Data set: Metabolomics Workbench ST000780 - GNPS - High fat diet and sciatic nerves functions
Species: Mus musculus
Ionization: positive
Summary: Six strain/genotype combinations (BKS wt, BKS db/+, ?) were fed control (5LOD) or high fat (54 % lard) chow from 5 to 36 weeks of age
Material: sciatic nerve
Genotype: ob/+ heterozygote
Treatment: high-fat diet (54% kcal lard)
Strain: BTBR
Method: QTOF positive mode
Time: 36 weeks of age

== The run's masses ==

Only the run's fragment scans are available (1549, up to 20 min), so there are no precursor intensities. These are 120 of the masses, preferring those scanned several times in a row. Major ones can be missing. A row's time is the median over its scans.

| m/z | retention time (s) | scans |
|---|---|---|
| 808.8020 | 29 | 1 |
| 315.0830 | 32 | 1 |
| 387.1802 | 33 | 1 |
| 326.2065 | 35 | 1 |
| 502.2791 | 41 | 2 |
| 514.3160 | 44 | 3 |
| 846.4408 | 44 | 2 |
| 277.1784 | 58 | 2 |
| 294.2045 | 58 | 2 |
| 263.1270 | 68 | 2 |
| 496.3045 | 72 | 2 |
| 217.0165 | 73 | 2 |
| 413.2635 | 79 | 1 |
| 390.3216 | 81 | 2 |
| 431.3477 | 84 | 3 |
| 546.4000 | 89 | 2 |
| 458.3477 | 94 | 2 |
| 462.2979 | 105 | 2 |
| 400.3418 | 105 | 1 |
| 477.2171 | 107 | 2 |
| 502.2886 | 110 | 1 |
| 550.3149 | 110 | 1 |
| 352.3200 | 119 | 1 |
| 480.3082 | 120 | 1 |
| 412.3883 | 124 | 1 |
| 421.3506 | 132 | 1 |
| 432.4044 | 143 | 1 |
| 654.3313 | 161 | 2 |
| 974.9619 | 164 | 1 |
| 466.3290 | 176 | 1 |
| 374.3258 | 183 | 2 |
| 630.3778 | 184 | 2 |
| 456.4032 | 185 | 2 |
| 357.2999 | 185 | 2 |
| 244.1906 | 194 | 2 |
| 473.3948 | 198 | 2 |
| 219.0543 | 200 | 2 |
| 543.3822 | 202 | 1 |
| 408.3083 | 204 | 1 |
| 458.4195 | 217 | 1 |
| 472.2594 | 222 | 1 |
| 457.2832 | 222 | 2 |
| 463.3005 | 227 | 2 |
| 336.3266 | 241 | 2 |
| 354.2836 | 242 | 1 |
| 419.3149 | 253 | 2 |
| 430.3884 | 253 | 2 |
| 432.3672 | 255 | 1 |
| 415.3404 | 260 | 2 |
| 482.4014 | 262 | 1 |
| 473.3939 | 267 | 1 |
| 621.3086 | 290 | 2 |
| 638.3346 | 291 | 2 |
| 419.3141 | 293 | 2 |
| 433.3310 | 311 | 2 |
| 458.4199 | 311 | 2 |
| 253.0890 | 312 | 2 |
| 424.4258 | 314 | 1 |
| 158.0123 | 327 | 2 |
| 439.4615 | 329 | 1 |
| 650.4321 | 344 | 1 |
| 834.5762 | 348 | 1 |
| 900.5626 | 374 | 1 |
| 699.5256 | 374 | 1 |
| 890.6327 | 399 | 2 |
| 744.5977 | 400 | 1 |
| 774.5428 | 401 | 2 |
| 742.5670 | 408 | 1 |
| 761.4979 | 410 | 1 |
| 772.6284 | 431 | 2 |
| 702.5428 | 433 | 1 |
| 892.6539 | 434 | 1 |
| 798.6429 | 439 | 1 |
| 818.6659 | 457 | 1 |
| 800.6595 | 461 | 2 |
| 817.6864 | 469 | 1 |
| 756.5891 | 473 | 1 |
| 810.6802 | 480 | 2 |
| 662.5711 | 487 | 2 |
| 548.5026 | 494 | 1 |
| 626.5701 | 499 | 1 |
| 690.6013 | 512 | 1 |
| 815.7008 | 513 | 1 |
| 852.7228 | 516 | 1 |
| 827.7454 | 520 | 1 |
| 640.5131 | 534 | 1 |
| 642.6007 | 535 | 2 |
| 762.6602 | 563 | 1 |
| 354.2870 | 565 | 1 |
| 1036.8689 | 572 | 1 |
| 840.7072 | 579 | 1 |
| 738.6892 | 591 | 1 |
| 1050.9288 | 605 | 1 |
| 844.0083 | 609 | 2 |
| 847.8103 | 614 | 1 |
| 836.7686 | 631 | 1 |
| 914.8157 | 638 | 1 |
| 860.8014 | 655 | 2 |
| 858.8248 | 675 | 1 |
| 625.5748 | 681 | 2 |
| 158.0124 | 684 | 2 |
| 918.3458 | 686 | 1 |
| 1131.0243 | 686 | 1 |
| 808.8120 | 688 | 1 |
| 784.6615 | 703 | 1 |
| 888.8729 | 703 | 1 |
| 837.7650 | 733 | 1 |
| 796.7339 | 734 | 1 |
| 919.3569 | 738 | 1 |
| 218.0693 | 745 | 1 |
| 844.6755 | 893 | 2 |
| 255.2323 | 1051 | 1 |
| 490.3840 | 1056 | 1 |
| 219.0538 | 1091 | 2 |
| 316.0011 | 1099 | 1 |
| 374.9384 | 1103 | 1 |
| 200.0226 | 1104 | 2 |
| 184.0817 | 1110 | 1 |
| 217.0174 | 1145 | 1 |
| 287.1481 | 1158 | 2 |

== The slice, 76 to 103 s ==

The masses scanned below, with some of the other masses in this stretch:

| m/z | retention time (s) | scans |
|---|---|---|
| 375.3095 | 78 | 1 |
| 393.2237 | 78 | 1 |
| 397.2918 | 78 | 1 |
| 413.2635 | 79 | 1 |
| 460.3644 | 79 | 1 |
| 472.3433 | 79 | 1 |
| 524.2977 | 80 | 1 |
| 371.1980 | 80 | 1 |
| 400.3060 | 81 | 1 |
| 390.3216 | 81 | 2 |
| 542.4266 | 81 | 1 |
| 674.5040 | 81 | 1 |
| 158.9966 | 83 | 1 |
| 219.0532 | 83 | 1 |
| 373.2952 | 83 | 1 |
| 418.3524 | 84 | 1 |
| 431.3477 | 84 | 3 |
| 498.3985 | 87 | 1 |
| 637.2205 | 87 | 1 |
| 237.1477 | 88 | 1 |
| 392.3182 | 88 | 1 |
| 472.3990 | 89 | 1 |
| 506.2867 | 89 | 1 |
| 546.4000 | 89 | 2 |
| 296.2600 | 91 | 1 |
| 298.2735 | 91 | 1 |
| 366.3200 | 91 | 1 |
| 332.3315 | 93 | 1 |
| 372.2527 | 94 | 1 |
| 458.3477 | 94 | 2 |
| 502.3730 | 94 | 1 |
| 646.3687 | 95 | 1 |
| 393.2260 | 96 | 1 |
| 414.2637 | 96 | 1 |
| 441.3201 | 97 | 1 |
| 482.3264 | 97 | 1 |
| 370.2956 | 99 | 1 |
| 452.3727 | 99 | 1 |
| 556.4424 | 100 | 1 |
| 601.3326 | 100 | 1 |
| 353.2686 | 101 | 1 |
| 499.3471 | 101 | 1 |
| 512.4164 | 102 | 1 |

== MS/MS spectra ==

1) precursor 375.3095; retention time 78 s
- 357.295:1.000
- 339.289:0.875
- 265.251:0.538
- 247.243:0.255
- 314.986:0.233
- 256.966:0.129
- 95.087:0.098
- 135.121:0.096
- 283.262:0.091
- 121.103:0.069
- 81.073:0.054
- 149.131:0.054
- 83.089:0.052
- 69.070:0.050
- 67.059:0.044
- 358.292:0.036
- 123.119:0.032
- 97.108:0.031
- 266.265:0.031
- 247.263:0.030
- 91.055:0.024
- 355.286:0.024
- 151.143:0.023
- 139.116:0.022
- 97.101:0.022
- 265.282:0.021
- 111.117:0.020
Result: The ion is C21H43O5+. This ion alone may not settle the call.

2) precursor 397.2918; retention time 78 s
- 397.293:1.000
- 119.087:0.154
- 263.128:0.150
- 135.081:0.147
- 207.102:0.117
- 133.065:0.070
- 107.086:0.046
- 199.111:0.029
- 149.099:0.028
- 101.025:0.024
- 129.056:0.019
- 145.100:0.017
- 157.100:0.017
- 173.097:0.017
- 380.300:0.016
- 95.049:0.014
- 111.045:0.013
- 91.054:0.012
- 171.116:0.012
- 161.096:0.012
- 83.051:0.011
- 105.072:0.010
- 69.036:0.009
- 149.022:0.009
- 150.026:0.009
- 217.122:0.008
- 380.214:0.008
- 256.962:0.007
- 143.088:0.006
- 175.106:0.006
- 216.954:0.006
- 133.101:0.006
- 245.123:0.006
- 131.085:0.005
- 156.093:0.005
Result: A weak lead: MG 18:0;O, C21H42O5, [M+Na]+. This ion alone may not settle the call. Estimated probability 0.61.
Peak formulas, by exact mass:
- 397.293 precursor
- 171.116 C13H15+
- 161.096 C11H13O+
- 135.081 C9H11O+
- 133.065 C9H9O+
- 119.087 C9H11+
- 111.045 C6H7O2+
- 107.086 C8H11+
- 95.049 C6H7O+
- 91.054 C7H7+

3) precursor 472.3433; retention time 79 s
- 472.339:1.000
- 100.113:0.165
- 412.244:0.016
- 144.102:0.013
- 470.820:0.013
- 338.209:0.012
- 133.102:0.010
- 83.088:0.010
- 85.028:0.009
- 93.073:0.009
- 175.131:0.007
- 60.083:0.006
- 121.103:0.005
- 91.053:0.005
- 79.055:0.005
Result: Small ions: 133.102 C10H13+, 100.113 C6H14N+, 85.028 C4H5O2+. Formula: undetermined. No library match.

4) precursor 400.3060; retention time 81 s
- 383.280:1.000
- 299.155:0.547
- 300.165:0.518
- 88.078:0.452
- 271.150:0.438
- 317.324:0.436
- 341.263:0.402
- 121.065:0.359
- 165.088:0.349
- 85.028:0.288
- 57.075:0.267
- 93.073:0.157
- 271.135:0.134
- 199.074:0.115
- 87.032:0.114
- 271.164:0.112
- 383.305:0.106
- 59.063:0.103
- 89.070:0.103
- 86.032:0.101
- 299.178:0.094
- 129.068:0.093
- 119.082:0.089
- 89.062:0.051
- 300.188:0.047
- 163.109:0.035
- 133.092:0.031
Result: Best ion formula, uncertain: C22H42NO5+. A better scan would help confirm this.

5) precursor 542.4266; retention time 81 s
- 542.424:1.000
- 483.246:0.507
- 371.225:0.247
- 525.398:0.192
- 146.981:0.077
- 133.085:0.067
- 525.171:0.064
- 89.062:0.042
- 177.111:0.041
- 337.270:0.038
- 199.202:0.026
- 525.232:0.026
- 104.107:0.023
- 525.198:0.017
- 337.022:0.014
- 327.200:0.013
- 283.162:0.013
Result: The ion is C27H60NO9+. A better scan would help confirm this.

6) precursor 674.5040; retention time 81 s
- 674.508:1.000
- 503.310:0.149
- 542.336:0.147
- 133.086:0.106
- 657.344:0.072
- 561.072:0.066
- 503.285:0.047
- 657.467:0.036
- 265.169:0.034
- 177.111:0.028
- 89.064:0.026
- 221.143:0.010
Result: Best ion formula, uncertain: C33H72NO12+.

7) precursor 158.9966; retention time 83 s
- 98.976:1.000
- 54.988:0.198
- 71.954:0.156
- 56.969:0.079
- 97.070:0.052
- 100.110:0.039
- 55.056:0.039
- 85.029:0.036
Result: Reads as inorganic or metal-containing ion. Estimated probability 0.80.

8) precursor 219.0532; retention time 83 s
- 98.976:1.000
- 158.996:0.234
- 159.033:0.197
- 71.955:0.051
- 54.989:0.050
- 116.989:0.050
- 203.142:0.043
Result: Reads as metal adduct ion. Estimated probability 0.60.

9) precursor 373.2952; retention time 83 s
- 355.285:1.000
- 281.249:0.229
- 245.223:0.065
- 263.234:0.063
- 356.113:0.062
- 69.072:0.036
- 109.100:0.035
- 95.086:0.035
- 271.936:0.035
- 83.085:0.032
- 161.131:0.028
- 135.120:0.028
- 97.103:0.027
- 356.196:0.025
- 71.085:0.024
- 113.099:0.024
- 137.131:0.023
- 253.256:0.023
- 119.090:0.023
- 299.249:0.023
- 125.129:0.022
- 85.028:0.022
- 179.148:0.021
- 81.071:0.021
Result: Best ion formula, uncertain: C21H41O5+. A better scan would help confirm this. Estimated probability 0.76.
Peak formulas, by exact mass:
- 355.285 C21H39O4+ (H2O lost)
- 281.249 C18H33O2+ (C3H8O3 lost)

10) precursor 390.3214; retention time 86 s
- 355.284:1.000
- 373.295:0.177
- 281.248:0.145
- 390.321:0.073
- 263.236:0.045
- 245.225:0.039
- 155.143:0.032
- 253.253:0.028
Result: C21H44NO5+; most likely C21H40O5 as [M+NH4]+. No structure assigned. Estimated probability 0.99. Likely class: Glycerolipids.
Peak formulas, by exact mass:
- 390.321 precursor
- 373.295 C21H41O5+ (NH3 lost)
- 355.284 C21H39O4+ (H2O + NH3 lost)
- 281.248 C18H33O2+
- 263.236 C18H31O+

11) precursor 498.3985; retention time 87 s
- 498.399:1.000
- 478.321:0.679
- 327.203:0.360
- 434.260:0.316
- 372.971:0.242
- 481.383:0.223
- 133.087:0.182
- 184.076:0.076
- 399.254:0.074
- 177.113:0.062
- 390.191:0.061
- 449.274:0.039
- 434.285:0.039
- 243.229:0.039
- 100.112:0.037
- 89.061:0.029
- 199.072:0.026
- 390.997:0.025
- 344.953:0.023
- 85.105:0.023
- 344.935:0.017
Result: C25H56NO8+; most likely C25H52O8 as [M+NH4]+. No structure assigned.

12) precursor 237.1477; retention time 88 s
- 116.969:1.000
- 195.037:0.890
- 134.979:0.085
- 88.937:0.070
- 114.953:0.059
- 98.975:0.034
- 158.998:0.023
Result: Best ion formula, uncertain: C14H21O3+. This spectrum alone may not be enough to confirm it. Much of the strong signal is not assigned to this ion.

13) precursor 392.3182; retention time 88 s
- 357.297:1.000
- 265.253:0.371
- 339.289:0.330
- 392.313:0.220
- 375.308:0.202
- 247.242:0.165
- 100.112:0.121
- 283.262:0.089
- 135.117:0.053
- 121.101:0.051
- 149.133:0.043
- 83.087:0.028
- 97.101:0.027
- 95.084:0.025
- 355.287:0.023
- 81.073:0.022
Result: Best ion formula, uncertain: C21H44NO5+. What was isolated is the M+2 isotope of that ion.

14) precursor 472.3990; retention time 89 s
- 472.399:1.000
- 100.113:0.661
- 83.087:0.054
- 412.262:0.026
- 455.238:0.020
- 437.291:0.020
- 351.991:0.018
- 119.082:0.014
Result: Small ions: 100.113 C6H14N+. Tentative formulas, best first: C27H54NO5+, score 0.40. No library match.

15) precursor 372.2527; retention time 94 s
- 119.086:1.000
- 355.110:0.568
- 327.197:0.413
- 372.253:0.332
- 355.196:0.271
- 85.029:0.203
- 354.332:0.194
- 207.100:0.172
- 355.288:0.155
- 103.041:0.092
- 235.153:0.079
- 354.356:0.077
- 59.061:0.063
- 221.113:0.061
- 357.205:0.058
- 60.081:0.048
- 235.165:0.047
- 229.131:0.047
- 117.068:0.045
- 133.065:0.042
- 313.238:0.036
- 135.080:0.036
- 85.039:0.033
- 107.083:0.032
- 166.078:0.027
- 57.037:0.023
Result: Neutral losses: C2H7N to 327.197. Small ions: 119.086 C9H11+, 85.029 C4H5O2+, 59.061 C2H7N2+. Often a marker: 85.029 (the acylcarnitine marker); isomers are possible. Formula: undetermined. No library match.

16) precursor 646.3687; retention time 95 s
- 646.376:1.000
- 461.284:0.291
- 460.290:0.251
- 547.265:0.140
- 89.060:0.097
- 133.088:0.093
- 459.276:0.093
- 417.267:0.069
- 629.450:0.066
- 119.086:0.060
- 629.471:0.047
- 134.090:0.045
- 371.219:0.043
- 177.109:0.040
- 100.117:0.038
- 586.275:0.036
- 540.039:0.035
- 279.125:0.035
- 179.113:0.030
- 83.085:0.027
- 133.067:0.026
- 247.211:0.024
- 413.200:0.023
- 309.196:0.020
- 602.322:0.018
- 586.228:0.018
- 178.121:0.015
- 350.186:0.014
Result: Small ions: 119.086 C9H11+, 89.060 C4H9O2+, 83.085 C6H11+. Often a marker: 89.060 (polyethylene glycol unit); isomers are possible. Formula: undetermined. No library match.

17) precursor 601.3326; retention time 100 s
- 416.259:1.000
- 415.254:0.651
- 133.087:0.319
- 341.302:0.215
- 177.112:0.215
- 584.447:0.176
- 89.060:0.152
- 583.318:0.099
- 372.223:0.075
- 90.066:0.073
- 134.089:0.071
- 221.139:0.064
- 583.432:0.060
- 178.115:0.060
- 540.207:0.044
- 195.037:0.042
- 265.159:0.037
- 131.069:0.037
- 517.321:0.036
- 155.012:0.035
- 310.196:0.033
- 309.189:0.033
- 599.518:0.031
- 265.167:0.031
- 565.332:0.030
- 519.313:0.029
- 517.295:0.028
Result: A weak lead: LPI 18:0, C27H53O12P, [M+H]+. Estimated probability 0.51.
Peak formulas, by exact mass:
- 416.259 C25H36O5+•
- 221.139 C10H21O5+
- 177.112 C8H17O4+
- 133.087 C6H13O3+
- 89.060 C4H9O2+

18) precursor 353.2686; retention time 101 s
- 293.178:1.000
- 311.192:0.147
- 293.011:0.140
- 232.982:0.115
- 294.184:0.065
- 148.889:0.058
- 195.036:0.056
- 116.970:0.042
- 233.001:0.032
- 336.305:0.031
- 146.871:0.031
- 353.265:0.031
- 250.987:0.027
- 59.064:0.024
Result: Best ion formula, uncertain: C21H37O4+. This ion alone may not settle the call. Much of the strong signal is not assigned to this ion.

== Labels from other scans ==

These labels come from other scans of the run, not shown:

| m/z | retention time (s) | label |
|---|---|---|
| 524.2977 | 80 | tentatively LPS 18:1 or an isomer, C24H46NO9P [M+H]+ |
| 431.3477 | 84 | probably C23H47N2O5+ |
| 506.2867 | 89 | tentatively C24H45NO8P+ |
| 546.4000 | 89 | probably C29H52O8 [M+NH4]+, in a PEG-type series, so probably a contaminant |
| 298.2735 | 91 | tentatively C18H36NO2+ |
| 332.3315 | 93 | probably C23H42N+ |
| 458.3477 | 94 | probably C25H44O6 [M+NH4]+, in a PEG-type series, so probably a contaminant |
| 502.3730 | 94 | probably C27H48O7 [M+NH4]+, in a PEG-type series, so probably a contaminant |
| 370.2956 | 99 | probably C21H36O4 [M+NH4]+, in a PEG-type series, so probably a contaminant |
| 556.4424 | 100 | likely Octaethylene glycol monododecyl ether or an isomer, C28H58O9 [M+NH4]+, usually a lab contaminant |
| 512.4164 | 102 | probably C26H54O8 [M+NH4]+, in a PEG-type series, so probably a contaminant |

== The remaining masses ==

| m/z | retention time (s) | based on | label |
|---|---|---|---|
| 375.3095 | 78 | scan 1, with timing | probably [M+H]+ of the molecule that gives 397.2918 (tentatively MG 18:0;O) |
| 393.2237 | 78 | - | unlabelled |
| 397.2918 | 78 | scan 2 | tentatively MG 18:0;O, C21H42O5 [M+Na]+ |
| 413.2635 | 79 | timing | probably [M+K]+ of the molecule that gives 397.2918 (tentatively MG 18:0;O) |
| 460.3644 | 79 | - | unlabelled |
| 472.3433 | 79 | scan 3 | unlabelled |
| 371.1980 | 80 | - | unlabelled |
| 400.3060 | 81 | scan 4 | tentatively C22H42NO5+ |
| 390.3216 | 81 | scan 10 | probably C21H40O5 [M+NH4]+ |
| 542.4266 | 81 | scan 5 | probably C27H60NO9+ |
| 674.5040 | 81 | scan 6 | tentatively C33H72NO12+ |
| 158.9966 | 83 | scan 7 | probably an inorganic or metal-containing ion |
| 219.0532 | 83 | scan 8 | probably a metal adduct ion |
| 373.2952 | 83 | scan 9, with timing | probably [M+H]+ of the molecule that gives 390.3216 (C21H40O5) |
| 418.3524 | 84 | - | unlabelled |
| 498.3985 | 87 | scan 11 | probably C25H52O8 [M+NH4]+ |
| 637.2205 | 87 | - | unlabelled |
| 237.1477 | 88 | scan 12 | tentatively C14H21O3+ (the spectrum may be mixed) |
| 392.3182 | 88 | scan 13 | perhaps an isotope peak of C21H44NO5+ |
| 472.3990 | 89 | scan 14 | unlabelled |
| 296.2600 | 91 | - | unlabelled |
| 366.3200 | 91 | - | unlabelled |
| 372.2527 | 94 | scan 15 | unlabelled |
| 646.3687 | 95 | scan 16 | unlabelled |
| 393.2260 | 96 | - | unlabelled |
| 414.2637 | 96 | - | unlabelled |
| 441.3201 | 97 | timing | probably [M+H]+ of the molecule that gives 458.3477 (C25H44O6), in a PEG-type series, so probably a contaminant |
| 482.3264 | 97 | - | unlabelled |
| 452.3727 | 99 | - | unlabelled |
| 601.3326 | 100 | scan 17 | tentatively LPI 18:0, C27H53O12P [M+H]+ |
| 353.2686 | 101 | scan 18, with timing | probably [M+H]+ of the molecule that gives 370.2956 (C21H36O4), in a PEG-type series, so probably a contaminant |
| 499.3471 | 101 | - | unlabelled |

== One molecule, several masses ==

- At 78 s, 3 masses probably come from one molecule, tentatively MG 18:0;O (C21H42O5): 397.2918 [M+Na]+, 375.3095 [M+H]+ and 413.2635 [M+K]+.
- At 81 s, 2 masses probably come from one molecule, C21H40O5: 390.3216 [M+NH4]+ and 373.2952 [M+H]+.
- At 94 s, 2 masses probably come from one molecule, C25H44O6, in a PEG-type series, so probably a contaminant: 458.3477 [M+NH4]+ and 441.3201 [M+H]+.
- At 99 s, 2 masses probably come from one molecule, C21H36O4, in a PEG-type series, so probably a contaminant: 370.2956 [M+NH4]+ and 353.2686 [M+H]+.